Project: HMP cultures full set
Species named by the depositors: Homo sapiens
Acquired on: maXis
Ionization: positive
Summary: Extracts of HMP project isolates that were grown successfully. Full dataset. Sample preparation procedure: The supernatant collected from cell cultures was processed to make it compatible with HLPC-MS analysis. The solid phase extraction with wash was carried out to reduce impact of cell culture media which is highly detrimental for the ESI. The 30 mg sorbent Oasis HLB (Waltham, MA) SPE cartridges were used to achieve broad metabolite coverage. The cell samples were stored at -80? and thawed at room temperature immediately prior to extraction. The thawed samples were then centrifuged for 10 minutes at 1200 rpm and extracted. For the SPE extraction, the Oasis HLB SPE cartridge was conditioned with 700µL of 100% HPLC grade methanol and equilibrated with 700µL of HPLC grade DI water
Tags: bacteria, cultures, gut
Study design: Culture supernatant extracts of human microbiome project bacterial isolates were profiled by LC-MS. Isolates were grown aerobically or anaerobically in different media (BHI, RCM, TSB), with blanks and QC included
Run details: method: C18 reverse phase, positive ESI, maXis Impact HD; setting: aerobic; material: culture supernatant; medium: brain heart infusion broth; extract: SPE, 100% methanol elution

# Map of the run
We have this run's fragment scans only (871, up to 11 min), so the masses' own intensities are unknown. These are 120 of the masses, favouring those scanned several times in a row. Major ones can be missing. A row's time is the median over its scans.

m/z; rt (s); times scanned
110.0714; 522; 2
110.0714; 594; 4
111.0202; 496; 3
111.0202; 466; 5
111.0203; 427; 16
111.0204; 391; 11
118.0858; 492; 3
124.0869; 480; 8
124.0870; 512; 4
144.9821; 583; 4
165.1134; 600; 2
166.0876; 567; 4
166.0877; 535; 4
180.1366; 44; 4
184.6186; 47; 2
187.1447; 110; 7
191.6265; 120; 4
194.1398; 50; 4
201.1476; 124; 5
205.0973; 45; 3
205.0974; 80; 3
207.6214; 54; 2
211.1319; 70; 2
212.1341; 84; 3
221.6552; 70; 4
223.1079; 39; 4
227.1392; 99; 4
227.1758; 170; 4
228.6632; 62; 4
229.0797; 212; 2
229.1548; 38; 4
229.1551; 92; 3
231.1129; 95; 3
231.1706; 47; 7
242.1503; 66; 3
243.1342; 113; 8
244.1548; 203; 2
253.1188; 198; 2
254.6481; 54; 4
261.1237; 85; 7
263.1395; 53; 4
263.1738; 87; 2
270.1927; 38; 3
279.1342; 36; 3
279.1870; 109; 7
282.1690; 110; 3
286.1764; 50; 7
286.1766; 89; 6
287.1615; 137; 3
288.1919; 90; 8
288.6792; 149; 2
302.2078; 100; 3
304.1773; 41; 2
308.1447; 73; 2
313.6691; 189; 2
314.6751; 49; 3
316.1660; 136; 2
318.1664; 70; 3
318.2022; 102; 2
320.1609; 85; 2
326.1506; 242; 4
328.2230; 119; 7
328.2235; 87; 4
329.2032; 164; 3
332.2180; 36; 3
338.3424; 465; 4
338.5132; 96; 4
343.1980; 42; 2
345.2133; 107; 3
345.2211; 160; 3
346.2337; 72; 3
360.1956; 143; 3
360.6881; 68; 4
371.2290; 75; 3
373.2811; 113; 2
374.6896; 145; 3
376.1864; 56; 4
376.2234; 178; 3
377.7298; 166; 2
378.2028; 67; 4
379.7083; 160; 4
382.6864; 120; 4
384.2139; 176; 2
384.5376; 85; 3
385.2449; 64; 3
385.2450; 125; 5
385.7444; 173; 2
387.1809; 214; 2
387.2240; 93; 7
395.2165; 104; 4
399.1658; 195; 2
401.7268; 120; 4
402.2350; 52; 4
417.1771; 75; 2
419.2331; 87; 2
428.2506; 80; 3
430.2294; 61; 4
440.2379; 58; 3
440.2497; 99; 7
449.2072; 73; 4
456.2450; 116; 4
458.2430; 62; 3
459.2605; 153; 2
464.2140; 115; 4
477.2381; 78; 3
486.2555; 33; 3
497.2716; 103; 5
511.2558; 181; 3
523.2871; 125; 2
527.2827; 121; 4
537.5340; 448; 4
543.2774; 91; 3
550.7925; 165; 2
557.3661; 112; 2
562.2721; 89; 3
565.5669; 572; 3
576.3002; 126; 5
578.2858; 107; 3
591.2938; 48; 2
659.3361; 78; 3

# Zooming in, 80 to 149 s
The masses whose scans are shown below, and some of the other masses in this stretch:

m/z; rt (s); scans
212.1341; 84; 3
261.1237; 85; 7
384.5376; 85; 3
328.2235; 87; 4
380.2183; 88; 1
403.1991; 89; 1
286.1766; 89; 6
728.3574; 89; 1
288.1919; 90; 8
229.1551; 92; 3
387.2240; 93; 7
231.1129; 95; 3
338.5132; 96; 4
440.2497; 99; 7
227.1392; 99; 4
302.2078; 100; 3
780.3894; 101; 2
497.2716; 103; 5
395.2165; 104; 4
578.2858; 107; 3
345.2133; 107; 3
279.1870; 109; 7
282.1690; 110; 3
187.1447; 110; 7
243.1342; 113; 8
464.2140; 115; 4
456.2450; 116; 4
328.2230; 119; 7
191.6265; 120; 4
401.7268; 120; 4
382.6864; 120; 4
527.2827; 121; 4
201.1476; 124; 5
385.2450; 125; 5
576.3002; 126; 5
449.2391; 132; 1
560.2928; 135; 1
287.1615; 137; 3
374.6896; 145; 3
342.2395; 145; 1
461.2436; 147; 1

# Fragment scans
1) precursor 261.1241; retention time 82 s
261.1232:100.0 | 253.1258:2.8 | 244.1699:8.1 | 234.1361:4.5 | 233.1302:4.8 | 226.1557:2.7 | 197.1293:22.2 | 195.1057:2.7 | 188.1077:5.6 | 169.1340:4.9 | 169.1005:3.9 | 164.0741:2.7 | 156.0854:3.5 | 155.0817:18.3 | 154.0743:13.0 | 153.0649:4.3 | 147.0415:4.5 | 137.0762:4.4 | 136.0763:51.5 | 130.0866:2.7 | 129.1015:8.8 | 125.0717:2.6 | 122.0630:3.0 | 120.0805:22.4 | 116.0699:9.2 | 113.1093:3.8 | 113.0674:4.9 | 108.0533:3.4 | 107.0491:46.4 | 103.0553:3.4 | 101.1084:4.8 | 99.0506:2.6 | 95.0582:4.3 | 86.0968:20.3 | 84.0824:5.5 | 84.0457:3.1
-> Likely cyclo(tyrosyl-prolyl), O=C1NC(Cc2ccc(O)cc2)C(=O)N2CCCC12 or a close isomer (C14H16N2O3, [M+H]+).
Peak assignments: 86.0968 = C5H12N+; 107.0491 = C7H7O+; 116.0699 = C5H10NO2+; 125.0717 = C6H9N2O+; 129.1015 = C6H13N2O+; 130.0866 = C6H12NO2+; 136.0763 = C8H10NO+; 153.0649 = C7H9N2O2+; 154.0743 = C7H10N2O2+•; 155.0817 = C7H11N2O2+; 169.1005 = C13H13+; 188.1077 = C12H14NO+; 261.1232 = C14H17N2O3+ precursor

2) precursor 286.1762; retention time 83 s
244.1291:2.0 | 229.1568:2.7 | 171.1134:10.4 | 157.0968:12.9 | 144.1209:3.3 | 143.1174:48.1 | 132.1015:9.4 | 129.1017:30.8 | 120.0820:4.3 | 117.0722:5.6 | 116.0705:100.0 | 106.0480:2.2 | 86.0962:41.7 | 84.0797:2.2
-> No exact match. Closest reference: Leucylproline, CC(C)CC(N)C(=O)N1CCCC1C(=O)O ([M+H]+ 229.1547), shifted by +57.0215 (+C2H3NO). 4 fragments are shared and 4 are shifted. So [M+H]+ of C13H23N3O4. The link is tentative.
Peak assignments: 84.0797 = C5H10N+; 86.0962 = C5H12N+; 116.0705 = C5H10NO2+; 129.1017 = C6H13N2O+; 132.1015 = C6H14NO2+; 143.1174 = C7H15N2O+

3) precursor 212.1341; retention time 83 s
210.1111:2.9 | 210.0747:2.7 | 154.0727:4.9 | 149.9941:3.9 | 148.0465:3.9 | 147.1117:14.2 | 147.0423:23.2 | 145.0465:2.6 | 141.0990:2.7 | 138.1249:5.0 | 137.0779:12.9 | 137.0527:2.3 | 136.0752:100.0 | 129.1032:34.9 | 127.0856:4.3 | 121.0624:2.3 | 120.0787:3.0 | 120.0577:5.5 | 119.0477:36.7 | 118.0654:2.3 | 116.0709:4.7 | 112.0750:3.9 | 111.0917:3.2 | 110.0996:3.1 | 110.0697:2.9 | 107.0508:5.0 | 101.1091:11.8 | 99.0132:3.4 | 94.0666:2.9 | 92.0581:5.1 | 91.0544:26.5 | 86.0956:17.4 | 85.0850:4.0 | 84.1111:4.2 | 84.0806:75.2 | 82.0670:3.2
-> Small ions: 147.1117 C6H15N2O2+.

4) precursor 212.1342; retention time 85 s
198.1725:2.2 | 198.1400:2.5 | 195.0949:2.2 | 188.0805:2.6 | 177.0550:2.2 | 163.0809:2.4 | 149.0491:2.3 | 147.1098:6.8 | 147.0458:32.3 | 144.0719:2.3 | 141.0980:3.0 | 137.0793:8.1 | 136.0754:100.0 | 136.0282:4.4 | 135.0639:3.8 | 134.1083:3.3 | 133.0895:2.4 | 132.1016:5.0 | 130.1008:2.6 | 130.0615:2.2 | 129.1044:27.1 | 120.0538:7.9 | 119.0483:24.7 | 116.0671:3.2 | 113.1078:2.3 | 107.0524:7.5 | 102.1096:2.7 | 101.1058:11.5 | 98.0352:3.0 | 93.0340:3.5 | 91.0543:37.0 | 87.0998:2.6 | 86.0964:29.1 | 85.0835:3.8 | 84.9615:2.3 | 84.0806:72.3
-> Small ions: 101.1058 C5H13N2+.

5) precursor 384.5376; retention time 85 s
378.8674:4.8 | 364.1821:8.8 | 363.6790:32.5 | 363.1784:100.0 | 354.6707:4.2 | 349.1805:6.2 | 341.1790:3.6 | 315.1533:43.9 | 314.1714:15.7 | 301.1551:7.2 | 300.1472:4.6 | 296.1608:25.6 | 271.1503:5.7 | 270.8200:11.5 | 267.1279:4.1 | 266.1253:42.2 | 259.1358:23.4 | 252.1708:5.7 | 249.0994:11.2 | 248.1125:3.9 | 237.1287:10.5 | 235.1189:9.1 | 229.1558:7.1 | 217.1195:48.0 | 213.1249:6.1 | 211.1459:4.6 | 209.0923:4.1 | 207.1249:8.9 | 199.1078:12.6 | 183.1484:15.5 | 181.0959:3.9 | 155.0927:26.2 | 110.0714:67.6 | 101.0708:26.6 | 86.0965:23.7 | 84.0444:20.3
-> Small ions: 101.0708 C4H9N2O+, 86.0965 C5H12N+, 84.0444 C4H6NO+. Possible markers: 86.0965 (leucine or isoleucine immonium), 84.0444 (glutamate or glutamine fragment).

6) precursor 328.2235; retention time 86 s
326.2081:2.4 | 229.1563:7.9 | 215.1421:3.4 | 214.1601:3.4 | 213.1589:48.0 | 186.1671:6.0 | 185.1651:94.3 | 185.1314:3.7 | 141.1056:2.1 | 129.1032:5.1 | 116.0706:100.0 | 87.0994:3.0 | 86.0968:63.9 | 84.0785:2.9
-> C16H30N3O4+; most likely C16H29N3O4 as [M+H]+. No structure assigned.
Peak assignments: 86.0968 = C5H12N+; 116.0706 = C5H10NO2+; 185.1651 = C10H21N2O+; 213.1589 = C11H21N2O2+
Chance of each structure for C16H29N3O4 [M+H]+: 0.10 Ile-Val-Pro, CCC(C)C(N)C(=O)NC(C(=O)N1CCCC1C(=O)O)C(C)C; 0.08 Val-Ile-Pro, CCC(C)C(NC(=O)C(N)C(C)C)C(=O)N1CCCC1C(=O)O; 0.06 Leu-Val-Pro, CC(C)CC(N)C(=O)NC(C(=O)N1CCCC1C(=O)O)C(C)C; 0.04 Val-Leu-Pro, CC(C)CC(NC(=O)C(N)C(C)C)C(=O)N1CCCC1C(=O)O; 0.72 none of these

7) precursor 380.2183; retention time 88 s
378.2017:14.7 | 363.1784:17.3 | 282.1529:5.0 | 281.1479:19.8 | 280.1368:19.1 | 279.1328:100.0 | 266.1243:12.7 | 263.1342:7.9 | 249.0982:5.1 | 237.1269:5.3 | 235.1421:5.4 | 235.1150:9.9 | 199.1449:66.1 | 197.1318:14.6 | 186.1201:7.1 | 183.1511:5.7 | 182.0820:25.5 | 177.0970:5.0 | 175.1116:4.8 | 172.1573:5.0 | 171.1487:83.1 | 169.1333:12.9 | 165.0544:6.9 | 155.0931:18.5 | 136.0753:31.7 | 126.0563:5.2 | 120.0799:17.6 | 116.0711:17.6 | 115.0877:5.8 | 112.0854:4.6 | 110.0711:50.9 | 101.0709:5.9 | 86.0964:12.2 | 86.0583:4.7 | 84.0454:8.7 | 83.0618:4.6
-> C19H30N3O5+; most likely C19H29N3O5 as [M+H]+. No structure assigned. Likely class: Polypeptides.
Peak assignments: 84.0454 = C4H6NO+; 86.0964 = C5H12N+; 101.0709 = C4H9N2O+; 110.0711 = C5H8N3+; 112.0854 = C5H10N3+; 116.0711 = C5H10NO2+; 136.0753 = C8H10NO+; 165.0544 = C9H9O3+; 169.1333 = C9H17N2O+; 171.1487 = C9H19N2O+; 175.1116 = C12H15O+; 182.0820 = C9H12NO3+; 197.1318 = C15H17+; 199.1449 = C10H19N2O2+; 235.1421 = C13H19N2O2+; 237.1269 = C17H17O+; 266.1243 = C13H18N2O4+•; 279.1328 = C14H19N2O4+; 281.1479 = C14H21N2O4+
Chance of each structure for C19H29N3O5 [M+H]+: 0.53 Val-Val-Tyr, CC(C)C(N)C(=O)NC(C(=O)NC(Cc1ccc(O)cc1)C(=O)O)C(C)C; 0.47 none of these

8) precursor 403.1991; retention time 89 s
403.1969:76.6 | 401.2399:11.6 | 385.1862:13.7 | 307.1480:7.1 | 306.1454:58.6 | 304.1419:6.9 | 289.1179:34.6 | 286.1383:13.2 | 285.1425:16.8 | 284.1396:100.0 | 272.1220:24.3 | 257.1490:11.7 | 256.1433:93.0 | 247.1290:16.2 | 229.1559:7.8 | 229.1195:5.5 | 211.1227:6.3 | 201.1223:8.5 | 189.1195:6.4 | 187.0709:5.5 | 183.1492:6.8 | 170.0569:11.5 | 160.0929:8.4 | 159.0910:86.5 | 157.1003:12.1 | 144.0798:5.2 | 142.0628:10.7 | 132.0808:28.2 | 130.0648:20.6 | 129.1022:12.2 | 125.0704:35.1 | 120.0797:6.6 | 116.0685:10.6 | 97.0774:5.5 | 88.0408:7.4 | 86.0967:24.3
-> Tentatively CC(O)C(NC(=O)C(Cc1c[nH]c2ccccc12)NC(=O)C1CCCN1)C(=O)O or a related isomer (C20H26N4O5, [M+H]+). Likely class: Carboxylic acids and derivatives.
Peak assignments: 86.0967 = C5H12N+; 125.0704 = C6H9N2O+; 129.1022 = C6H13N2O+; 130.0648 = C9H8N+; 132.0808 = C9H10N+; 144.0798 = C10H10N+; 157.1003 = C12H13+; 159.0910 = C10H11N2+; 183.1492 = C10H19N2O+; 187.0709 = C7H11N2O4+; 201.1223 = C9H17N2O3+; 211.1227 = C14H15N2+; 247.1290 = C10H19N2O5+; 256.1433 = C15H18N3O+; 272.1220 = C11H18N3O5+; 284.1396 = C16H18N3O2+; 286.1383 = C12H20N3O5+; 289.1179 = C15H17N2O4+; 304.1419 = C19H18N3O+; 385.1862 = C20H25N4O4+; 403.1969 = C20H27N4O5+ precursor

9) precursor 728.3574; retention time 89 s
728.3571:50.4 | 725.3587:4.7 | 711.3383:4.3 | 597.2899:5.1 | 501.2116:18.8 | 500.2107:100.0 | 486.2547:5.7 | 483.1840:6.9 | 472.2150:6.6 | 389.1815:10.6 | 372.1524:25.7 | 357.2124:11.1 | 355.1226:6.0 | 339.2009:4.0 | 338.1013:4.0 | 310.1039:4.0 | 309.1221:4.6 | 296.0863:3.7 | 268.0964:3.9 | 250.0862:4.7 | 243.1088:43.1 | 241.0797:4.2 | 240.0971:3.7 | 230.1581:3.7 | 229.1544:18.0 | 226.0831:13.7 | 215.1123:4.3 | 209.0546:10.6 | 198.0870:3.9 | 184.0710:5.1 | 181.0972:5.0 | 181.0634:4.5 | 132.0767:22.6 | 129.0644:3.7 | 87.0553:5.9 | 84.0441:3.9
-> C30H50N9O12+; most likely C30H49N9O12 as [M+H]+. No structure assigned.
Peak assignments: 87.0553 = C3H7N2O+; 132.0767 = C4H10N3O2+; 181.0634 = C13H9O+; 181.0972 = C9H13N2O2+; 184.0710 = C7H10N3O3+; 209.0546 = C9H9N2O4+; 215.1123 = C8H15N4O3+; 229.1544 = C11H21N2O3+; 250.0862 = C16H12NO2+; 728.3571 = C30H50N9O12+ precursor

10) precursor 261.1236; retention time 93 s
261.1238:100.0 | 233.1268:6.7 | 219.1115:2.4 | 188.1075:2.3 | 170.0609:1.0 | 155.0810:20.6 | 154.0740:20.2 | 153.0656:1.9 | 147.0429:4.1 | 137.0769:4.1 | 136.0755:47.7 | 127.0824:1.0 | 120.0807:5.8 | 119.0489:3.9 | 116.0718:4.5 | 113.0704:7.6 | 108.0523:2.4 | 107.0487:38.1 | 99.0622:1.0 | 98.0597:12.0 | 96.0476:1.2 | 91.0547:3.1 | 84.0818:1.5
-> Formula C14H16N2O3, ion [M+H]+. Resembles cyclo(tyrosyl-prolyl) (C1(O)=NC(Cc2ccc(O)cc2)C(=O)N2CCCC12) but not peak for peak; possibly an isomer.
Peak assignments: 91.0547 = C7H7+; 98.0597 = C5H8NO+; 107.0487 = C7H7O+; 113.0704 = C5H9N2O+; 119.0489 = C8H7O+; 136.0755 = C8H10NO+; 147.0429 = C9H7O2+; 153.0656 = C7H9N2O2+; 154.0740 = C7H10N2O2+•; 155.0810 = C7H11N2O2+; 188.1075 = C12H14NO+; 233.1268 = C13H17N2O2+; 261.1238 = C14H17N2O3+ precursor

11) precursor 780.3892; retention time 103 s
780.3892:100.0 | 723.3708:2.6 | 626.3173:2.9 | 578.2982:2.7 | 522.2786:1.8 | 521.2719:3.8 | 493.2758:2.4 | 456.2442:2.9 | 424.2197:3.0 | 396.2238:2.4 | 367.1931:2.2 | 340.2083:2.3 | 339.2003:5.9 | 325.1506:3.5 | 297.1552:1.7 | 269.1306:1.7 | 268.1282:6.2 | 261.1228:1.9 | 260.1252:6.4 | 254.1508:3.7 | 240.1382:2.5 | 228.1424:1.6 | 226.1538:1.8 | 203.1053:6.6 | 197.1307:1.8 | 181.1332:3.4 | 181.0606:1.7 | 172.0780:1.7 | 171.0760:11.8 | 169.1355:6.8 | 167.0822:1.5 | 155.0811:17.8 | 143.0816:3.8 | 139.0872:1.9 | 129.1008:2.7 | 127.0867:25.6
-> C34H54N9O12+; most likely C34H53N9O12 as [M+H]+. No structure assigned.
Peak assignments: 127.0867 = C6H11N2O+; 139.0872 = C7H11N2O+; 143.0816 = C6H11N2O2+; 155.0811 = C7H11N2O2+; 167.0822 = C8H11N2O2+; 171.0760 = C7H11N2O3+; 181.0606 = C8H9N2O3+; 181.1332 = C10H17N2O+; 197.1307 = C15H17+; 203.1053 = C13H15O2+; 226.1538 = C11H20N3O2+; 240.1382 = C16H18NO+; 261.1228 = C14H17N2O3+; 780.3892 = C34H54N9O12+ precursor

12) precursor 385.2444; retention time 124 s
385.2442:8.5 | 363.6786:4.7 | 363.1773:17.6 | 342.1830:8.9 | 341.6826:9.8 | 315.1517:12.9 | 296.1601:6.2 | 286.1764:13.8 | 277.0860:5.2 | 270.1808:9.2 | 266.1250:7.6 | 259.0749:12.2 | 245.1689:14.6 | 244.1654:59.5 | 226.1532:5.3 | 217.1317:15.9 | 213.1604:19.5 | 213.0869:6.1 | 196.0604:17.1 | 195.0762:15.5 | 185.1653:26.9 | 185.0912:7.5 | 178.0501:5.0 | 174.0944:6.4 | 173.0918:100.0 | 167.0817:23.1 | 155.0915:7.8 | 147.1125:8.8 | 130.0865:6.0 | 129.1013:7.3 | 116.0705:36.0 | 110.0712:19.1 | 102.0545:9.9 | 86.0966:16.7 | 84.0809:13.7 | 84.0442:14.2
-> C18H33N4O5+; most likely C18H32N4O5 as [M+H]+. No structure assigned.
Peak assignments: 84.0442 = C4H6NO+; 84.0809 = C5H10N+; 86.0966 = C5H12N+; 102.0545 = C4H8NO2+; 110.0712 = C5H8N3+; 116.0705 = C5H10NO2+; 129.1013 = C6H13N2O+; 130.0865 = C6H12NO2+; 147.1125 = C6H15N2O2+; 155.0915 = C6H11N4O+; 167.0817 = C8H11N2O2+; 173.0918 = C7H13N2O3+; 178.0501 = C9H8NO3+; 185.0912 = C8H13N2O3+; 185.1653 = C10H21N2O+; 195.0762 = C9H11N2O3+; 196.0604 = C9H10NO4+; 213.0869 = C9H13N2O4+; 213.1604 = C11H21N2O2+; 226.1532 = C11H20N3O2+; 244.1654 = C11H22N3O3+; 270.1808 = C13H24N3O3+; 286.1764 = C13H24N3O4+; 296.1601 = C14H22N3O4+; 385.2442 = C18H33N4O5+ precursor

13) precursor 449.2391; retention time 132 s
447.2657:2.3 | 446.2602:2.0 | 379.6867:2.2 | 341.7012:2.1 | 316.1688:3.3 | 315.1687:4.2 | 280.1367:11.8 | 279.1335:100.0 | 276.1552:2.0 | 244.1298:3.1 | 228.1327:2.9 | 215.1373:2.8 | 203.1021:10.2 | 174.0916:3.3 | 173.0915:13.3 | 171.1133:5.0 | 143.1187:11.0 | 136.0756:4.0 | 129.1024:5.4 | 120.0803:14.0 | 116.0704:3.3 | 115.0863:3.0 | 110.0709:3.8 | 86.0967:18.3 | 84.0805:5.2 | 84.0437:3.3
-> C22H33N4O6+; most likely C22H32N4O6 as [M+H]+. No structure assigned.
Peak assignments: 84.0805 = C5H10N+; 86.0967 = C5H12N+; 129.1024 = C6H13N2O+; 136.0756 = C8H10NO+; 171.1133 = C8H15N2O2+; 173.0915 = C7H13N2O3+; 203.1021 = C8H15N2O4+; 279.1335 = C14H19N2O4+; 315.1687 = C18H23N2O3+

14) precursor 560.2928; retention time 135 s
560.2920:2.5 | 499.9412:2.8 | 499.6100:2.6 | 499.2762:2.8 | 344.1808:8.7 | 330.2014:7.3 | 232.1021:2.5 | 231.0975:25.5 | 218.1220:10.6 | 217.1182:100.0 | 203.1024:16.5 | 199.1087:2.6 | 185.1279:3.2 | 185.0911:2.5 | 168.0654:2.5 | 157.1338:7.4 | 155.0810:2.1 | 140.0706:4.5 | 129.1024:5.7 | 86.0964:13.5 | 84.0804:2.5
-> C24H42N5O10+; most likely C24H41N5O10 as [M+H]+. No structure assigned. Likely class: Polypeptides.
Peak assignments: 86.0964 = C5H12N+; 129.1024 = C6H13N2O+; 140.0706 = C7H10NO2+; 157.1338 = C8H17N2O+; 203.1024 = C8H15N2O4+; 217.1182 = C9H17N2O4+; 231.0975 = C9H15N2O5+; 330.2014 = C15H28N3O5+; 344.1808 = C15H26N3O6+; 560.2920 = C24H42N5O10+ precursor
Chance of each structure for C24H41N5O10 [M+H]+: 0.12 CCC(C)C(NC(=O)C(CCC(=O)O)NC(=O)C(N)C(C)O)C(=O)N1CCCC1C(=O)NC(C(=O)O)C(C)O (in silico); 0.07 CC(C)CC(NC(=O)C(CCC(=O)O)NC(=O)C(N)C(C)O)C(=O)N1CCCC1C(=O)NC(C(=O)O)C(C)O (in silico); 0.81 none of these

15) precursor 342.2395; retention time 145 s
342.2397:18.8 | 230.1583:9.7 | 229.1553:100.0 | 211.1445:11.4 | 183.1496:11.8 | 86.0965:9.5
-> C17H31N3O4, seen as [M+H]+. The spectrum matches diprotin A, NC(C(=O)N1CCCC1C(=O)NC(C(=O)O)C(C)CC)C(C)CC (MSI level 2). Stereochemistry is not determined.
Peak assignments: 86.0965 = C5H12N+; 183.1496 = C10H19N2O+; 211.1445 = C11H19N2O2+; 229.1553 = C11H21N2O3+; 342.2397 = C17H32N3O4+ precursor

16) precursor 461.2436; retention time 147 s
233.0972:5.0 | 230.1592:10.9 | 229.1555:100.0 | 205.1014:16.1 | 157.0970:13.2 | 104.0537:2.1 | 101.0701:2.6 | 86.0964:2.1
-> Composition C20H37N4O6S+; not identified further. Likely class: Carboxylic acids and derivatives.
Peak assignments: 157.0970 = C7H13N2O2+; 229.1555 = C11H21N2O3+

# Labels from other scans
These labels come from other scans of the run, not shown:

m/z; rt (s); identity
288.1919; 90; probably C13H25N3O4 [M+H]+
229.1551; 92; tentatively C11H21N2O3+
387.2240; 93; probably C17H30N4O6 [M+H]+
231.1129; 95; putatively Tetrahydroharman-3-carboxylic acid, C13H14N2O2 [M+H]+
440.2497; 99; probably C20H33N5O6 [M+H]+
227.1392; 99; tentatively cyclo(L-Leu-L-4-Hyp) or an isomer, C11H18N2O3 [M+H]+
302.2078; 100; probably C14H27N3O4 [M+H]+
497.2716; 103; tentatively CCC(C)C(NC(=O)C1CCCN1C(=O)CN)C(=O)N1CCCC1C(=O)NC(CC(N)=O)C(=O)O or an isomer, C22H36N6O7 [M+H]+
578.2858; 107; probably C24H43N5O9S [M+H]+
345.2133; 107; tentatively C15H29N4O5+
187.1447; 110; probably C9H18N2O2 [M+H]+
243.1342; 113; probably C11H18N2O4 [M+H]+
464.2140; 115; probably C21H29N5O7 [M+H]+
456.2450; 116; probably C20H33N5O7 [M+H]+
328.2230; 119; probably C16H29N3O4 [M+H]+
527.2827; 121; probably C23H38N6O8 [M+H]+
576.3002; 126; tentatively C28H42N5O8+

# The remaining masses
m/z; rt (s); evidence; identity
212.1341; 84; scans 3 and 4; unassigned
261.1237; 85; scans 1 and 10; likely cyclo(tyrosyl-prolyl) or an isomer, C14H16N2O3 [M+H]+
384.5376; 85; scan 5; unassigned
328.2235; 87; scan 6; probably C16H29N3O4 [M+H]+
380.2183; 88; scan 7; probably C19H29N3O5 [M+H]+
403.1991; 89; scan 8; tentatively CC(O)C(NC(=O)C(Cc1c[nH]c2ccccc12)NC(=O)C1CCCN1)C(=O)O or an isomer, C20H26N4O5 [M+H]+
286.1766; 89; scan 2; probably C13H23N3O4 [M+H]+
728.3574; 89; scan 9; probably C30H49N9O12 [M+H]+
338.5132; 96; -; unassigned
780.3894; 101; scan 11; probably C34H53N9O12 [M+H]+
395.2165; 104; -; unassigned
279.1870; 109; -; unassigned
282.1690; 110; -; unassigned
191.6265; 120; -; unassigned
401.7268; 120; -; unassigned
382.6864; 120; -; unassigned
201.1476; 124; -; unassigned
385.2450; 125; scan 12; probably C18H32N4O5 [M+H]+
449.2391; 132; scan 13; probably C22H32N4O6 [M+H]+
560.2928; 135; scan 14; probably C24H41N5O10 [M+H]+
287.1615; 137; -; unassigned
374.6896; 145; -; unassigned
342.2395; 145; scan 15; putatively diprotin A or an isomer, C17H31N3O4 [M+H]+
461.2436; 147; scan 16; C20H37N4O6S+